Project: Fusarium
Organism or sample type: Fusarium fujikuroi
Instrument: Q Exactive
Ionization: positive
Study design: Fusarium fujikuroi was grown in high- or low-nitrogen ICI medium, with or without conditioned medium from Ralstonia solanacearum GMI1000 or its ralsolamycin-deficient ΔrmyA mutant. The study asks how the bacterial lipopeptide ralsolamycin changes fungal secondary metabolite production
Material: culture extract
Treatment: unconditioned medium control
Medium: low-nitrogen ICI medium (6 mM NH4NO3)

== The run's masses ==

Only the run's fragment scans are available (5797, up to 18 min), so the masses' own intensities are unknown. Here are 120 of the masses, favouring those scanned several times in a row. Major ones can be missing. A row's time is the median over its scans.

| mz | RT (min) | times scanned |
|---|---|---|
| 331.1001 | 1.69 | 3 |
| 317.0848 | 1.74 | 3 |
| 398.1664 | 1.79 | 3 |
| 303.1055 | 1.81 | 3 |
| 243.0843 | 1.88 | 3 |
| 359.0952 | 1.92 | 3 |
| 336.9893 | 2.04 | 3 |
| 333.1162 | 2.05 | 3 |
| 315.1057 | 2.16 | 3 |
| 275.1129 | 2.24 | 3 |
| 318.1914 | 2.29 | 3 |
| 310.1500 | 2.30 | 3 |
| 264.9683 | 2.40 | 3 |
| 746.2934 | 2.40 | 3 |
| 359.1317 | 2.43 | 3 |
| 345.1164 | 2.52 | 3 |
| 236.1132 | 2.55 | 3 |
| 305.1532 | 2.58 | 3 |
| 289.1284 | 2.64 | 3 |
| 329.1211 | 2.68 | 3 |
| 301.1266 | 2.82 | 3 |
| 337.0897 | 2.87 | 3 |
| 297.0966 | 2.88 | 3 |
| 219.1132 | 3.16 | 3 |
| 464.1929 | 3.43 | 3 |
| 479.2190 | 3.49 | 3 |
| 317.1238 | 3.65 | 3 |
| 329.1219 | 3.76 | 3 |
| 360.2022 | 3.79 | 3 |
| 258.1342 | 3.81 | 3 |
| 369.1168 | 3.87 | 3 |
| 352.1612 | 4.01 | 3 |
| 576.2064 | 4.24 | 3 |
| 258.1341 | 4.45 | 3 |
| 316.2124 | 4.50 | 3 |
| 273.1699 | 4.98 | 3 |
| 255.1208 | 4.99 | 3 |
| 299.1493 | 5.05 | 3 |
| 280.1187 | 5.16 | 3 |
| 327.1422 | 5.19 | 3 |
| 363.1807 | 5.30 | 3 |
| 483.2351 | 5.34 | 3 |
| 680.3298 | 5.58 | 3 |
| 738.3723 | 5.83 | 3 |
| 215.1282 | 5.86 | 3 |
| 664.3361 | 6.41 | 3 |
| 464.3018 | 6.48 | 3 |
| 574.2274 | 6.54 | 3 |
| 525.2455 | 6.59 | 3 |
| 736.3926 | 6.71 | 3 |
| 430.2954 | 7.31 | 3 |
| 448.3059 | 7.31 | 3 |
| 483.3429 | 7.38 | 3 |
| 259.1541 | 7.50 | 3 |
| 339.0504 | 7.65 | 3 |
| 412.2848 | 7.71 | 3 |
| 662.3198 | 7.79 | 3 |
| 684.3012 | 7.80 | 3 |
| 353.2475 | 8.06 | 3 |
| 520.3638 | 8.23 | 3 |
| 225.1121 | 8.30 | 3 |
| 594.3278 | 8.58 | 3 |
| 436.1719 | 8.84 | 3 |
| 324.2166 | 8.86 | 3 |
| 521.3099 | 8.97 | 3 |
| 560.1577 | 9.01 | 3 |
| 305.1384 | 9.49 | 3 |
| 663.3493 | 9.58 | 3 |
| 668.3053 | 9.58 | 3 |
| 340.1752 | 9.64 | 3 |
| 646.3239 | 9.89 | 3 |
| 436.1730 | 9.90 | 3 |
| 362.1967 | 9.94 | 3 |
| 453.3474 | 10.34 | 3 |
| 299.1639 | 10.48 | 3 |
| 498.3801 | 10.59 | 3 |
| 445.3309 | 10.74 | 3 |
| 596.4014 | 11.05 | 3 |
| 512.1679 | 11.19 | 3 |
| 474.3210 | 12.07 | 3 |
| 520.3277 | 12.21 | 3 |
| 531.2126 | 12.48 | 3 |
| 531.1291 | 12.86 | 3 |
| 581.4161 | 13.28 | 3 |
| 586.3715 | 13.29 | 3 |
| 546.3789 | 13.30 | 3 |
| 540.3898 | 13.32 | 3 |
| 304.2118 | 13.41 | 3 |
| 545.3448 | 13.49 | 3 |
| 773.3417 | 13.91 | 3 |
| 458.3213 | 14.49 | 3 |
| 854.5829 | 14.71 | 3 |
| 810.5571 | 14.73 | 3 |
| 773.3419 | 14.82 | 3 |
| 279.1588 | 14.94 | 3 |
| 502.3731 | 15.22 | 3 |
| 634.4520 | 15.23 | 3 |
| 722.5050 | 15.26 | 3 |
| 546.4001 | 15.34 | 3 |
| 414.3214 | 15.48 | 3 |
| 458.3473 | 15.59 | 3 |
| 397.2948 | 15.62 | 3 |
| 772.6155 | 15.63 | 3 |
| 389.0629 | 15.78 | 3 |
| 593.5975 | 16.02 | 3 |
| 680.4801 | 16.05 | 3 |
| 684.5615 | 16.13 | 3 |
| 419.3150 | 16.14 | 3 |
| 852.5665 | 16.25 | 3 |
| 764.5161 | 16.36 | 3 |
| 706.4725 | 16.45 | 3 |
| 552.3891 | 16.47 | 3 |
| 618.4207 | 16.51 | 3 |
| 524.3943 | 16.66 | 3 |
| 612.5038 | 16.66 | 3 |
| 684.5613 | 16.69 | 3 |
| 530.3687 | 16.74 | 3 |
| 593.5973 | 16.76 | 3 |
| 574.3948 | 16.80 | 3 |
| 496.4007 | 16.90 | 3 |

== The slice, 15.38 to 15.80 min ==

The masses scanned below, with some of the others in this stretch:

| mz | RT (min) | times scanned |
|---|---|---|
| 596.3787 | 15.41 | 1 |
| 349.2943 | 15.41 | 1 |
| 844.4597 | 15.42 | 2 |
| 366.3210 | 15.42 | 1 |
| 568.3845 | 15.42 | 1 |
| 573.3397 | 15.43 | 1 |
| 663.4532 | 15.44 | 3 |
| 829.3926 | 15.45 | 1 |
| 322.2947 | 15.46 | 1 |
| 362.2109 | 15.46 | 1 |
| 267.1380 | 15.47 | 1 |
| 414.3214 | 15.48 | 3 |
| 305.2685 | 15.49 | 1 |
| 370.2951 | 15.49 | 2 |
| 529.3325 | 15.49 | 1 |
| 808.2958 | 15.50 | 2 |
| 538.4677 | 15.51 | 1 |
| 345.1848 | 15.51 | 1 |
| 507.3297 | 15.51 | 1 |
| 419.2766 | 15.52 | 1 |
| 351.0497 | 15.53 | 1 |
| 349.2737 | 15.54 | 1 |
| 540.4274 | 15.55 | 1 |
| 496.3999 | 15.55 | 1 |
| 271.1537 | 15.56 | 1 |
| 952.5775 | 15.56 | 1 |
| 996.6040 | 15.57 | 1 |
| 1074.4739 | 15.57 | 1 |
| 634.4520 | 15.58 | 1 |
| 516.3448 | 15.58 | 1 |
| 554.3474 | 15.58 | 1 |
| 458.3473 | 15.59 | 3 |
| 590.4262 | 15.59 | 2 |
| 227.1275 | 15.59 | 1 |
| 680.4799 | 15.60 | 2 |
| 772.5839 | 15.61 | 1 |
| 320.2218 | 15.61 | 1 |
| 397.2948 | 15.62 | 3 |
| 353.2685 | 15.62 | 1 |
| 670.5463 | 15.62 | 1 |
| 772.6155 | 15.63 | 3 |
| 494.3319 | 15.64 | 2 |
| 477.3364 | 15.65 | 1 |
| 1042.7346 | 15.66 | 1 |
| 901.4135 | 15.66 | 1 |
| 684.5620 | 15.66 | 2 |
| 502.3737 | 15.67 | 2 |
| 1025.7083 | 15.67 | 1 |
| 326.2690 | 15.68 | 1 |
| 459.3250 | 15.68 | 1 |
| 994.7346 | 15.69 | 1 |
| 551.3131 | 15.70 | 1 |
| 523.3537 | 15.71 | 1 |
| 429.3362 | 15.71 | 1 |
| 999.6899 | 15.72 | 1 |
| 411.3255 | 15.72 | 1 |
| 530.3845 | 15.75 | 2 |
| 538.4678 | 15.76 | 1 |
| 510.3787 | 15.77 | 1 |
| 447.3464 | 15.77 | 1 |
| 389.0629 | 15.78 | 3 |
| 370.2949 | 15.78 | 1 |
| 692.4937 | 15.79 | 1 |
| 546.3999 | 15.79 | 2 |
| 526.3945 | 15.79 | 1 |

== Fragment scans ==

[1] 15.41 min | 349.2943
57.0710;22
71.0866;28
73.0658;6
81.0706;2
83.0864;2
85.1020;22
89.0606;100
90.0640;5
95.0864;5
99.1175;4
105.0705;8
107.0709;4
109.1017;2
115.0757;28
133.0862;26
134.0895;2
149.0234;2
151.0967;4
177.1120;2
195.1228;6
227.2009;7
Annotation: Tentatively 2-[2-[2-(2-undecoxyethoxy)ethoxy]ethoxy]ethanol, CCCCCCCCCCCOCCOCCOCCOCCO or a related isomer (C19H40O5, [M+H]+).
Annotated peaks:
  57.0710 C4H9+
  71.0866 C5H11+
  73.0658 C4H9O+
  85.1020 C6H13+
  95.0864 C7H11+
  105.0705 C8H9+
  115.0757 C6H11O2+
  195.1228 C8H19O5+

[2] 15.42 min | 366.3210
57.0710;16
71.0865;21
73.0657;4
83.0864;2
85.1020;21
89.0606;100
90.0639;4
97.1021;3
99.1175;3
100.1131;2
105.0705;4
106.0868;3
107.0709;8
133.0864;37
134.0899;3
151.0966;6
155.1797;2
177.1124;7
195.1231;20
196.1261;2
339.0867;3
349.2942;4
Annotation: Elutes with scan 1, and the two masses fit one molecule, C19H40O5, as [M+H]+ there and [M+NH4]+ here. The ion is then C19H44NO5+.
Annotated peaks:
  57.0710 C4H9+
  71.0865 C5H11+
  73.0657 C4H9O+
  85.1020 C6H13+
  107.0709 C4H11O3+
  151.0966 C6H15O4+
  195.1231 C8H19O5+
  349.2942 C19H41O5+ loss of NH3
Ranked candidates for C19H40O5 [M+NH4]+:
  2-[2-[2-(2-undecoxyethoxy)ethoxy]ethoxy]ethanol, CCCCCCCCCCCOCCOCCOCCOCCO, p=50%
  2-[2-[2-[2-(9-methyldecoxy)ethoxy]ethoxy]ethoxy]ethanol, CC(C)CCCCCCCCOCCOCCOCCOCCO, p=4%
  something else, p=46%

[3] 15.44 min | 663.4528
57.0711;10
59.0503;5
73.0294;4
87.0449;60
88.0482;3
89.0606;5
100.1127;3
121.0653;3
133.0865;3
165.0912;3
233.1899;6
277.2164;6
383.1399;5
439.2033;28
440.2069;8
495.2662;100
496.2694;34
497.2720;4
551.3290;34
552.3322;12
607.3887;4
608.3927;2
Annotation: [M+H]+ of C42H63O4P, probably Tris(2,4-di-tert-butylphenyl)phosphate, CC(C)(C)c1ccc(OP(=O)(Oc2ccc(C(C)(C)C)cc2C(C)(C)C)Oc2ccc(C(C)(C)C)cc2C(C)(C)C)c(C(C)(C)C)c1.
Annotated peaks:
  59.0503 C3H7O+
  233.1899 C16H25O+
  383.1399 C22H24O4P+
  439.2033 C26H32O4P+
  495.2662 C30H40O4P+
  551.3290 C34H48O4P+
Ranked candidates for C42H63O4P [M+H]+:
  Tris(2,4-di-tert-butylphenyl)phosphate, CC(C)(C)c1ccc(OP(=O)(Oc2ccc(C(C)(C)C)cc2C(C)(C)C)Oc2ccc(C(C)(C)C)cc2C(C)(C)C)c(C(C)(C)C)c1, p=80%
  something else, p=20%

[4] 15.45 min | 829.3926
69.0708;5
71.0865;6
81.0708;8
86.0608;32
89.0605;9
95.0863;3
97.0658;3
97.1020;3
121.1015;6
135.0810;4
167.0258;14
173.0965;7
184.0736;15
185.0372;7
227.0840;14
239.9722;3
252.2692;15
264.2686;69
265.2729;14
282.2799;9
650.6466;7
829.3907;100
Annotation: By mass alone: 121.1015 C9H13+, 89.0605 C4H9O2+, 86.0608 C4H8NO+, 81.0708 C6H9+, 71.0865 C5H11+, 69.0708 C5H9+. No confident formula. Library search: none.

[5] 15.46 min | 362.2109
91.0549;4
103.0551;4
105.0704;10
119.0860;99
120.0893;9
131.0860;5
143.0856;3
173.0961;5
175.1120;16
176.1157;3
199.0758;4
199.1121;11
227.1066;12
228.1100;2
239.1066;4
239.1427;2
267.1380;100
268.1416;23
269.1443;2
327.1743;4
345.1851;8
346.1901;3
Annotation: Likely formula C24H24O2 ([M+NH4]+, ion C24H28NO2+).
Annotated peaks:
  105.0704 C8H9+
  119.0860 C9H11+
  131.0860 C10H11+
  173.0961 C12H13O+
  175.1120 C12H15O+
  199.0758 C13H11O2+
  199.1121 C14H15O+
  227.1066 C15H15O2+
  267.1380 C18H19O2+ loss of C6H9N
  345.1851 C24H25O2+ loss of NH3

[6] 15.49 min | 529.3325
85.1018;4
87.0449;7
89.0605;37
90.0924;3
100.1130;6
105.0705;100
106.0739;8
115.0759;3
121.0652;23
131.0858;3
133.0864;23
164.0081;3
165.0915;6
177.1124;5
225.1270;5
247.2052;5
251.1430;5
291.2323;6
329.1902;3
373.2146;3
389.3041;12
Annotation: By mass alone: 105.0705 C8H9+, 100.1130 C6H14N+, 89.0605 C4H9O2+, 87.0449 C4H7O2+. Often a marker: 89.0605 (polyethylene glycol unit); isomers are possible. No confident formula. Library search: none.

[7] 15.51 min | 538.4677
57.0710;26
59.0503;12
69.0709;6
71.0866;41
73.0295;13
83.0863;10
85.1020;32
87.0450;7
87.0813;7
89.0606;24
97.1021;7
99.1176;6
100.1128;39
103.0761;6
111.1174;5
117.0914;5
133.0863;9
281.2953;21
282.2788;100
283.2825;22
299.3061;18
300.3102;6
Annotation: The ion is C29H64NO7+.
Annotated peaks:
  57.0710 C4H9+
  59.0503 C3H7O+
  69.0709 C5H9+
  71.0866 C5H11+
  73.0295 C3H5O2+
  83.0863 C6H11+
  85.1020 C6H13+
  87.0450 C4H7O2+
  87.0813 C5H11O+
  97.1021 C7H13+
  99.1176 C7H15+
  103.0761 C5H11O2+
  111.1174 C8H15+
  117.0914 C6H13O2+
  282.2788 C18H36NO+

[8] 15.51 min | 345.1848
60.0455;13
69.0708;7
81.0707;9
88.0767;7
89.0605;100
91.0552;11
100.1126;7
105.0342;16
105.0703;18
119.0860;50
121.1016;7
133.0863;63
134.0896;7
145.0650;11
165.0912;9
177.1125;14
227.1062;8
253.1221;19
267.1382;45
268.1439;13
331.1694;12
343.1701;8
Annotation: Appears at about the same time as scan 5, and together they fit one molecule, C24H24O2, as [M+NH4]+ there and [M+H]+ here. The ion is then C24H25O2+.
Annotated peaks:
  69.0708 C5H9+
  81.0707 C6H9+
  91.0552 C7H7+
  105.0342 C7H5O+
  105.0703 C8H9+
  119.0860 C9H11+
  121.1016 C9H13+
  145.0650 C10H9O+
  165.0912 C10H13O2+
  227.1062 C15H15O2+
  253.1221 C17H17O2+ loss of C7H8
  267.1382 C18H19O2+ loss of C6H6
  331.1694 C23H23O2+ loss of CH2

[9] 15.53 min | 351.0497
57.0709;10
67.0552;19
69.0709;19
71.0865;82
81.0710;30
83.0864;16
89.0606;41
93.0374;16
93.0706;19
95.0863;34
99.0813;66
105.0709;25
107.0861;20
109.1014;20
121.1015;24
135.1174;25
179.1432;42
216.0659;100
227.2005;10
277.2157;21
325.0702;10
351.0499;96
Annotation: By mass alone: 135.1174 C10H15+, 121.1015 C9H13+, 109.1014 C8H13+, 107.0861 C8H11+, 105.0709 C8H9+, 99.0813 C6H11O+, 95.0863 C7H11+, 93.0706 C7H9+, 89.0606 C4H9O2+, 83.0864 C6H11+, 81.0710 C6H9+, 71.0865 C5H11+, 69.0709 C5H9+, 67.0552 C5H7+, 57.0709 C4H9+. Often a marker: 89.0606 (polyethylene glycol unit); isomers are possible. No confident formula. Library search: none.

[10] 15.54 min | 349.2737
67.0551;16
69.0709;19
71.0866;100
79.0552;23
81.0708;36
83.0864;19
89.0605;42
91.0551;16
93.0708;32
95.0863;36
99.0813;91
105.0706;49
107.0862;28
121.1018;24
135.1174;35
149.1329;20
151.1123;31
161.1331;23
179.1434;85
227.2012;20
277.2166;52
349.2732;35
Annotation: The ion is C22H37O3+.
Annotated peaks:
  67.0551 C5H7+
  69.0709 C5H9+
  71.0866 C5H11+
  79.0552 C6H7+
  81.0708 C6H9+
  83.0864 C6H11+
  91.0551 C7H7+
  93.0708 C7H9+
  95.0863 C7H11+
  99.0813 C6H11O+
  105.0706 C8H9+
  107.0862 C8H11+
  121.1018 C9H13+
  135.1174 C10H15+
  149.1329 C11H17+
  151.1123 C10H15O+
  161.1331 C12H17+
  179.1434 C12H19O+
  227.2012 C14H27O2+
  277.2166 C18H29O2+ loss of C4H8O
  349.2732 precursor

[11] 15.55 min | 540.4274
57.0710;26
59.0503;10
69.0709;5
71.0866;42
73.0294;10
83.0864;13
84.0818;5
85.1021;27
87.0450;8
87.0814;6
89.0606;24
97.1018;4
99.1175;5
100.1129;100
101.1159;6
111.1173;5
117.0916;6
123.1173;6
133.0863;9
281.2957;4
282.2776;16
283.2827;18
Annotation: Ion formula probably C31H58NO6+. The call may need more than this one scan.
Annotated peaks:
  57.0710 C4H9+
  59.0503 C3H7O+
  69.0709 C5H9+
  71.0866 C5H11+
  73.0294 C3H5O2+
  83.0864 C6H11+
  84.0818 C5H10N+
  85.1021 C6H13+
  87.0450 C4H7O2+
  87.0814 C5H11O+
  97.1018 C7H13+
  99.1175 C7H15+
  100.1129 C6H14N+
  111.1173 C8H15+
  117.0916 C6H13O2+
  123.1173 C9H15+

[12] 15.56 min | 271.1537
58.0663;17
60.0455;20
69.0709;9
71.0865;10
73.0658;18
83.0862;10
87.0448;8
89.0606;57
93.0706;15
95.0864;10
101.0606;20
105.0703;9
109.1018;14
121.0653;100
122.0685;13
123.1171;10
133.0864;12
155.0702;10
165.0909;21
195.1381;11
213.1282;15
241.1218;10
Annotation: Likely formula C14H22O5 ([M+H]+, ion C14H23O5+).
Annotated peaks:
  69.0709 C5H9+
  71.0865 C5H11+
  73.0658 C4H9O+
  83.0862 C6H11+
  87.0448 C4H7O2+
  89.0606 C4H9O2+
  93.0706 C7H9+
  95.0864 C7H11+
  101.0606 C5H9O2+
  105.0703 C8H9+
  109.1018 C8H13+
  121.0653 C8H9O+
  123.1171 C9H15+
  133.0864 C6H13O3+
  155.0702 C8H11O3+
  165.0909 C10H13O2+
  195.1381 C12H19O2+ loss of C2H4O3

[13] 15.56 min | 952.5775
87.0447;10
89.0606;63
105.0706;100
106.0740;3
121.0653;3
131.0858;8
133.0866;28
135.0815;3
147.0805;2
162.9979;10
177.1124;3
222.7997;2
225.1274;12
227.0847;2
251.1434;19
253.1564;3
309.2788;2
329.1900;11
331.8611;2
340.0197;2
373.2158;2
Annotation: By mass alone: 133.0866 C6H13O3+, 131.0858 C10H11+, 105.0706 C8H9+, 89.0606 C4H9O2+, 87.0447 C4H7O2+. Often a marker: 133.0866 (polyethylene glycol unit), 89.0606 (polyethylene glycol unit); isomers are possible. No confident formula. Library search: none.

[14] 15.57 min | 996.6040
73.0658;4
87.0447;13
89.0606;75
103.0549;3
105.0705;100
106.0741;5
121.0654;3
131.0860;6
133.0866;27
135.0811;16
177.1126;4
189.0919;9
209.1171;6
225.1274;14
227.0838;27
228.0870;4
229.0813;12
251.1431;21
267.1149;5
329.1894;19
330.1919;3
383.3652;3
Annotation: By mass alone: 135.0811 C9H11O+, 133.0866 C6H13O3+, 131.0860 C10H11+, 105.0705 C8H9+, 89.0606 C4H9O2+, 87.0447 C4H7O2+. Often a marker: 133.0866 (polyethylene glycol unit), 89.0606 (polyethylene glycol unit); isomers are possible. No confident formula. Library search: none.

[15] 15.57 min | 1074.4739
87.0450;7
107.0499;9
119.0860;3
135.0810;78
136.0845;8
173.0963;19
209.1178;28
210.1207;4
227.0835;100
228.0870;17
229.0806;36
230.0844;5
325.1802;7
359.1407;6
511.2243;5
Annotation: By mass alone: 107.0499 C7H7O+, 87.0450 C4H7O2+. No confident formula. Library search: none.

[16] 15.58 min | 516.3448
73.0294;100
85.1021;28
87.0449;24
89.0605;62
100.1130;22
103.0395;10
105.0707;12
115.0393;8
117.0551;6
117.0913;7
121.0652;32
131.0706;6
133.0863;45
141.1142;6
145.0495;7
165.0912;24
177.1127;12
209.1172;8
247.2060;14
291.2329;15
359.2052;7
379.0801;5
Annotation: Tentative formulas, best first: C27H51NO6P+ 0.66. Top candidate: [M+H]+ of C27H50NO6P. Assuming C27H51NO6P+: fragments: 291.2329 C19H31O2+, 247.2060 C17H27O+, 209.1172 C12H17O3+, 165.0912 C10H13O2+, 131.0706 C6H11O3+, 121.0652 C8H9O+, 117.0913 C6H13O2+, 117.0551 C5H9O3+, 115.0393 C5H7O3+, 105.0707 C8H9+, 103.0395 C4H7O3+, 100.1130 C6H14N+, 87.0449 C4H7O2+, 85.1021 C6H13+, 73.0294 C3H5O2+. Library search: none.

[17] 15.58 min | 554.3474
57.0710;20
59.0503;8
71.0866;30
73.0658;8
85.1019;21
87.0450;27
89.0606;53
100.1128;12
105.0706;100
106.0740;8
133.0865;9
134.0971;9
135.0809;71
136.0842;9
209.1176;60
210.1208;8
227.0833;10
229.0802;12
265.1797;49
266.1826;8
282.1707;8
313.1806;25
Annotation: Likely formula C33H44O6 ([M+NH4]+, ion C33H48NO6+).
Annotated peaks:
  57.0710 C4H9+
  59.0503 C3H7O+
  71.0866 C5H11+
  73.0658 C4H9O+
  85.1019 C6H13+
  87.0450 C4H7O2+
  105.0706 C8H9+
  135.0809 C9H11O+
  209.1176 C12H17O3+
  265.1797 C16H25O3+
  282.1707 C15H24NO4+
  313.1806 C20H25O3+

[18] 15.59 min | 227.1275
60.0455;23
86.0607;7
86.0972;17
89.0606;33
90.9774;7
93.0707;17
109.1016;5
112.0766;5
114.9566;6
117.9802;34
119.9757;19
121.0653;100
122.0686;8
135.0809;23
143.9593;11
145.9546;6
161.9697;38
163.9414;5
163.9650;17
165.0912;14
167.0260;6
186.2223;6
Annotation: By mass alone: 109.1016 C8H13+, 93.0707 C7H9+, 89.0606 C4H9O2+, 86.0972 C5H12N+, 60.0455 C2H6NO+. Often a marker: 89.0606 (polyethylene glycol unit), 86.0972 (leucine or isoleucine immonium); isomers are possible. No confident formula. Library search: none.

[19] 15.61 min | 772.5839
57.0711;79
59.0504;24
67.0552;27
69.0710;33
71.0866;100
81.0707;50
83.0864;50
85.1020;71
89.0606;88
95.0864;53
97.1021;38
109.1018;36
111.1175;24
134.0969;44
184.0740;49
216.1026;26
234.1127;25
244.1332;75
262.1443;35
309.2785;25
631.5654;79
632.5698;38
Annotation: The ion is C43H83NO8P+.
Annotated peaks:
  57.0711 C4H9+
  67.0552 C5H7+
  69.0710 C5H9+
  71.0866 C5H11+
  81.0707 C6H9+
  83.0864 C6H11+
  85.1020 C6H13+
  95.0864 C7H11+
  97.1021 C7H13+
  109.1018 C8H13+
  111.1175 C8H15+
  134.0969 C9H12N+
  184.0740 C5H15NO4P+
  216.1026 C13H14NO2+
  234.1127 C13H16NO3+
  244.1332 C15H18NO2+
  262.1443 C15H20NO3+
  309.2785 C20H37O2+
  631.5654 C41H75O4+

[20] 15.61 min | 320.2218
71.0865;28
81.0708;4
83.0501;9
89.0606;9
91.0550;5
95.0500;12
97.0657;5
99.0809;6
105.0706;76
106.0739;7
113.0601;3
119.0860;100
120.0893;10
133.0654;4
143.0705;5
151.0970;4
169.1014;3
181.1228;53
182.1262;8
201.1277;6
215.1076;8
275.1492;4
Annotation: Likely formula C19H26O3 ([M+NH4]+, ion C19H30NO3+).
Annotated peaks:
  71.0865 C5H11+
  83.0501 C5H7O+
  91.0550 C7H7+
  95.0500 C6H7O+
  97.0657 C6H9O+
  99.0809 C6H11O+
  105.0706 C8H9+
  119.0860 C9H11+
  133.0654 C9H9O+
  143.0705 C7H11O3+
  181.1228 C11H17O2+
  201.1277 C14H17O+

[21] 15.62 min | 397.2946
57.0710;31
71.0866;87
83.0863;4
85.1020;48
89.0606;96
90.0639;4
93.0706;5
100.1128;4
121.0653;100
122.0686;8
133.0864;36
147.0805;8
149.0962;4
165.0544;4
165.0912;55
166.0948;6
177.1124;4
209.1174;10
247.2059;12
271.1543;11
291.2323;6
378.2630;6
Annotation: Likely formula C23H40O5 ([M+H]+, ion C23H41O5+).
Annotated peaks:
  57.0710 C4H9+
  71.0866 C5H11+
  85.1020 C6H13+
  93.0706 C7H9+
  121.0653 C8H9O+
  147.0805 C10H11O+
  149.0962 C10H13O+
  165.0544 C9H9O3+
  165.0912 C10H13O2+
  209.1174 C12H17O3+
  247.2059 C17H27O+
  271.1543 C14H23O5+
  291.2323 C19H31O2+
Ranked candidates for C23H40O5 [M+H]+:
  CCCCCCC(C)(C)c1ccc(OCCOCCOCCOCCO)cc1, p=17%
  nonoxynol 4, CCCCCCCCCc1ccc(OCCOCCOCCOCCO)cc1, p=15%
  something else, p=68%

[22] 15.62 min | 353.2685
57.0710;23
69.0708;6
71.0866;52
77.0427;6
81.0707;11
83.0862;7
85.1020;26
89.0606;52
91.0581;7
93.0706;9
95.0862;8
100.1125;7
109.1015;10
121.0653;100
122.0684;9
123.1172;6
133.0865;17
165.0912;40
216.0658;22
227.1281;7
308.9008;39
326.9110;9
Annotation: Tentatively 2-[2-[2-(4-nonylphenoxy)ethoxy]ethoxy]ethanol, CCCCCCCCCc1ccc(OCCOCCOCCO)cc1 or a related isomer (C21H36O4, [M+H]+).
Annotated peaks:
  57.0710 C4H9+
  69.0708 C5H9+
  71.0866 C5H11+
  81.0707 C6H9+
  83.0862 C6H11+
  85.1020 C6H13+
  93.0706 C7H9+
  95.0862 C7H11+
  109.1015 C8H13+
  121.0653 C8H9O+
  123.1172 C9H15+
  165.0912 C10H13O2+
  227.1281 C12H19O4+
Ranked candidates for C21H36O4 [M+H]+:
  2-[2-[2-(4-nonylphenoxy)ethoxy]ethoxy]ethanol, CCCCCCCCCc1ccc(OCCOCCOCCO)cc1, p=20%
  something else, p=80%

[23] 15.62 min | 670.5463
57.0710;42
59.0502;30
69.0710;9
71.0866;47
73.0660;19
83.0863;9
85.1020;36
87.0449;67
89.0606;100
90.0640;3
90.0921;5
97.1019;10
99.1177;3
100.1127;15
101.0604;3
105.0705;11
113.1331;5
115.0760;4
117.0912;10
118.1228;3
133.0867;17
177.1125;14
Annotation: Likely formula C35H72O10 ([M+NH4]+, ion C35H76NO10+).
Annotated peaks:
  57.0710 C4H9+
  59.0502 C3H7O+
  69.0710 C5H9+
  71.0866 C5H11+
  73.0660 C4H9O+
  83.0863 C6H11+
  85.1020 C6H13+
  87.0449 C4H7O2+
  97.1019 C7H13+
  105.0705 C8H9+
  113.1331 C8H17+
  115.0760 C6H11O2+
  117.0912 C6H13O2+
Ranked candidates for C35H72O10 [M+NH4]+:
  CCCCCCCCCCCCOCC(C)OCC(C)OCC(C)OCC(C)OCC(C)OCCOCCOCCOCCO, p=7%
  CCCCCCCCCCCCOCCOCCOCCOCCOCCOCCOCCOCCOCCOCCCCC, p=7%
  CCCCCCCCCCCCOCCOCCOCCOCCOC(C)COC(C)COC(C)COC(C)COC(C)CO, p=5%
  CCCCCCCCCCCCOCCOCCOCCOCCOCCOCCOCCOCCOCCOCC(C)CC, p=5%
  something else, p=76%

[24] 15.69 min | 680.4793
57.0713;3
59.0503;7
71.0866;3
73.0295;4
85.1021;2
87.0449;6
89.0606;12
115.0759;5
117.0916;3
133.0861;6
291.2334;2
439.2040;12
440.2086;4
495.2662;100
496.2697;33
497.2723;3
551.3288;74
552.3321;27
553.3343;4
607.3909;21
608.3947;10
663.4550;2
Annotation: [M+NH4]+ of C42H63O4P, probably Tris(2,4-di-tert-butylphenyl)phosphate, CC(C)(C)c1ccc(OP(=O)(Oc2ccc(C(C)(C)C)cc2C(C)(C)C)Oc2ccc(C(C)(C)C)cc2C(C)(C)C)c(C(C)(C)C)c1.
Annotated peaks:
  59.0503 C3H7O+
  439.2040 C26H32O4P+
  495.2662 C30H40O4P+
  551.3288 C34H48O4P+
  607.3909 C38H56O4P+ loss of C4H11N
Ranked candidates for C42H63O4P [M+NH4]+:
  Tris(2,4-di-tert-butylphenyl)phosphate, CC(C)(C)c1ccc(OP(=O)(Oc2ccc(C(C)(C)C)cc2C(C)(C)C)Oc2ccc(C(C)(C)C)cc2C(C)(C)C)c(C(C)(C)C)c1, p=77%
  something else, p=23%

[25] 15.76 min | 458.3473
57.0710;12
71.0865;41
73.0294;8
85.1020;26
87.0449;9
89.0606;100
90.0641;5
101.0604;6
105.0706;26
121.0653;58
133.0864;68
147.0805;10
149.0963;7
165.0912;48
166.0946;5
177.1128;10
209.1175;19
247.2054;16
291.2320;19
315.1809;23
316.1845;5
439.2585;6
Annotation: Likely formula C25H44O6 ([M+NH4]+, ion C25H48NO6+).
Annotated peaks:
  57.0710 C4H9+
  71.0865 C5H11+
  73.0294 C3H5O2+
  85.1020 C6H13+
  87.0449 C4H7O2+
  101.0604 C5H9O2+
  105.0706 C8H9+
  121.0653 C8H9O+
  147.0805 C10H11O+
  149.0963 C10H13O+
  165.0912 C10H13O2+
  209.1175 C12H17O3+
  247.2054 C17H27O+
  315.1809 C16H27O6+
Ranked candidates for C25H44O6 [M+NH4]+:
  CCCCCCC(C)(C)c1ccc(OCCOCCOCCOCCOCCO)cc1, p=28%
  CCCCCCCCCc1ccc(OCCOCCOCCOCCOCCO)cc1, p=14%
  something else, p=58%

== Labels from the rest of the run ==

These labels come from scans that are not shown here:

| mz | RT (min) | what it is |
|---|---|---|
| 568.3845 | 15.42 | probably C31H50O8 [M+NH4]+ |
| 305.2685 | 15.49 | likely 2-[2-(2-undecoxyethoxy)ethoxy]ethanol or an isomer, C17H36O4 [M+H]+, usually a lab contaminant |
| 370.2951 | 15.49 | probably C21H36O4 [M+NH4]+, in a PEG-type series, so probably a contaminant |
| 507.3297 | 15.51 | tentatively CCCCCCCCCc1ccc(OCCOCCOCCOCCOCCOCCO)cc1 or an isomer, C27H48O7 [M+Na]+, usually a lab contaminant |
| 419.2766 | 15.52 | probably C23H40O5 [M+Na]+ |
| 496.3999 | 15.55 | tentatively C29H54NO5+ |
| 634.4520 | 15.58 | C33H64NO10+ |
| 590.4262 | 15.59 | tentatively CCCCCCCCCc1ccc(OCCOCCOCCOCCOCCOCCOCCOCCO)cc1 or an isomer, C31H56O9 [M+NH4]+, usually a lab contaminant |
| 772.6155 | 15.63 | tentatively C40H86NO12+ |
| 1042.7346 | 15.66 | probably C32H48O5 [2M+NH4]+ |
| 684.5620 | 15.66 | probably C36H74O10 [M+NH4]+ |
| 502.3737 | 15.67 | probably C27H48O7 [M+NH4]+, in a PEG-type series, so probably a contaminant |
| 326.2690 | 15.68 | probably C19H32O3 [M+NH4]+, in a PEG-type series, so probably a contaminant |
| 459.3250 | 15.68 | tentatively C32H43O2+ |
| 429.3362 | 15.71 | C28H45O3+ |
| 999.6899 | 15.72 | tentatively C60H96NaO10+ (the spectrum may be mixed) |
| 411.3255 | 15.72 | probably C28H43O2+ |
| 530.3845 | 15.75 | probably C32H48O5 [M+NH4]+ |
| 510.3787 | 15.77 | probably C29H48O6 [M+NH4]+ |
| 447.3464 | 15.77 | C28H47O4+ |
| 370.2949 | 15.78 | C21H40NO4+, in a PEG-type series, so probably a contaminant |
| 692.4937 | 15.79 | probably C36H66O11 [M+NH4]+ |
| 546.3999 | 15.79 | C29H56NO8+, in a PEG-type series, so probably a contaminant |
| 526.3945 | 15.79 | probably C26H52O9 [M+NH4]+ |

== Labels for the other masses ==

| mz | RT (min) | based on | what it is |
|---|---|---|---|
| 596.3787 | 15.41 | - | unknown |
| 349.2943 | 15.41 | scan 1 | tentatively 2-[2-[2-(2-undecoxyethoxy)ethoxy]ethoxy]ethanol or an isomer, C19H40O5 [M+H]+, usually a lab contaminant |
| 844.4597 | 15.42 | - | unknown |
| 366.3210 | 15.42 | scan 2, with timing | probably [M+NH4]+ of the molecule that gives 349.2943 (C19H40O5), usually a lab contaminant |
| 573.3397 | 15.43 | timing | probably [M+Na]+ of the molecule that gives 568.3845 (C31H50O8) |
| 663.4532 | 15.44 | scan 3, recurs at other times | likely Tris(2,4-di-tert-butylphenyl)phosphate, C42H63O4P [M+H]+, usually a lab contaminant (perhaps background, or a peak's tail) |
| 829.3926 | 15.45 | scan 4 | unknown |
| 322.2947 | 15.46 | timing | probably [M+NH4]+ of the molecule that gives 305.2685 (likely 2-[2-(2-undecoxyethoxy)ethoxy]ethanol or an isomer), usually a lab contaminant |
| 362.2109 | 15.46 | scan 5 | probably C24H24O2 [M+NH4]+ |
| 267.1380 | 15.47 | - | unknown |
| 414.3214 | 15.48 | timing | probably [M+NH4]+ of the molecule that gives 419.2766 (C23H40O5) |
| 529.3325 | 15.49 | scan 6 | unknown |
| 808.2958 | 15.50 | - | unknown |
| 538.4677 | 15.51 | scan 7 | C29H64NO7+ |
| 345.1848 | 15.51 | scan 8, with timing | probably [M+H]+ of the molecule that gives 362.2109 (C24H24O2) |
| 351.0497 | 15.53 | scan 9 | unknown |
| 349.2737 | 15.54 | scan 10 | C22H37O3+ |
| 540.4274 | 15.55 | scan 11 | tentatively C31H58NO6+ |
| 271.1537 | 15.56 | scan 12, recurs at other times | probably C14H22O5 [M+H]+ (perhaps background, or a peak's tail) |
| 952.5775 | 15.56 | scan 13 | unknown |
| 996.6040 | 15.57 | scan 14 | unknown |
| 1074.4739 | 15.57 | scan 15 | unknown |
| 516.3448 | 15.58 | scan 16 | unknown |
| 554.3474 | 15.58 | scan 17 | probably C33H44O6 [M+NH4]+ |
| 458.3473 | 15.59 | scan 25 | probably C25H44O6 [M+NH4]+, in a PEG-type series, so probably a contaminant |
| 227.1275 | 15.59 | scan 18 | unknown |
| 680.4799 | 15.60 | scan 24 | likely Tris(2,4-di-tert-butylphenyl)phosphate, C42H63O4P [M+NH4]+, usually a lab contaminant |
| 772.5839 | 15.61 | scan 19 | C43H83NO8P+ |
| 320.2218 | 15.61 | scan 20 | probably C19H26O3 [M+NH4]+ |
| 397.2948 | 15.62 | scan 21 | probably C23H40O5 [M+H]+ |
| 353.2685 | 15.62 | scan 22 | tentatively 2-[2-[2-(4-nonylphenoxy)ethoxy]ethoxy]ethanol or an isomer, C21H36O4 [M+H]+, usually a lab contaminant |
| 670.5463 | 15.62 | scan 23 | probably C35H72O10 [M+NH4]+ |
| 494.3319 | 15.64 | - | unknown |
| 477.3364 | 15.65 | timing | probably [M+H-2H2O]+ of the molecule that gives 1042.7346 (C32H48O5) |
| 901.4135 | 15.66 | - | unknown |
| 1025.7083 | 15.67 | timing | probably [2M+H]+ of the molecule that gives 530.3845 (C32H48O5) |
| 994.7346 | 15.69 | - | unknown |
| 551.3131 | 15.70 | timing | probably [M+K]+ of the molecule that gives 530.3845 (C32H48O5) |
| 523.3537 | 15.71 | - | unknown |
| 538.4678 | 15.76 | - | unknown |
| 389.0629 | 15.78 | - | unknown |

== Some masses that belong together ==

- At 15.41 min, 2 masses probably come from one molecule, tentatively 2-[2-[2-(2-undecoxyethoxy)ethoxy]ethoxy]ethanol or an isomer (C19H40O5), usually a lab contaminant: 349.2943 [M+H]+ and 366.3210 [M+NH4]+.
- At 15.42 min, 2 masses probably come from one molecule, C31H50O8: 568.3845 [M+NH4]+ and 573.3397 [M+Na]+.
- At 15.46 min, 2 masses probably come from one molecule, C24H24O2: 362.2109 [M+NH4]+ and 345.1848 [M+H]+.
- At 15.49 min, 2 masses probably come from one molecule, likely 2-[2-(2-undecoxyethoxy)ethoxy]ethanol or an isomer (C17H36O4), usually a lab contaminant: 305.2685 [M+H]+ and 322.2947 [M+NH4]+.
- At 15.52 min, 2 masses probably come from one molecule, C23H40O5: 419.2766 [M+Na]+ and 414.3214 [M+NH4]+.
- At 15.66 min, 2 masses probably come from one molecule, C32H48O5: 1042.7346 [2M+NH4]+ and 477.3364 [M+H-2H2O]+.
- At 15.75 min, 3 masses probably come from one molecule, C32H48O5: 530.3845 [M+NH4]+, 551.3131 [M+K]+ and 1025.7083 [2M+H]+.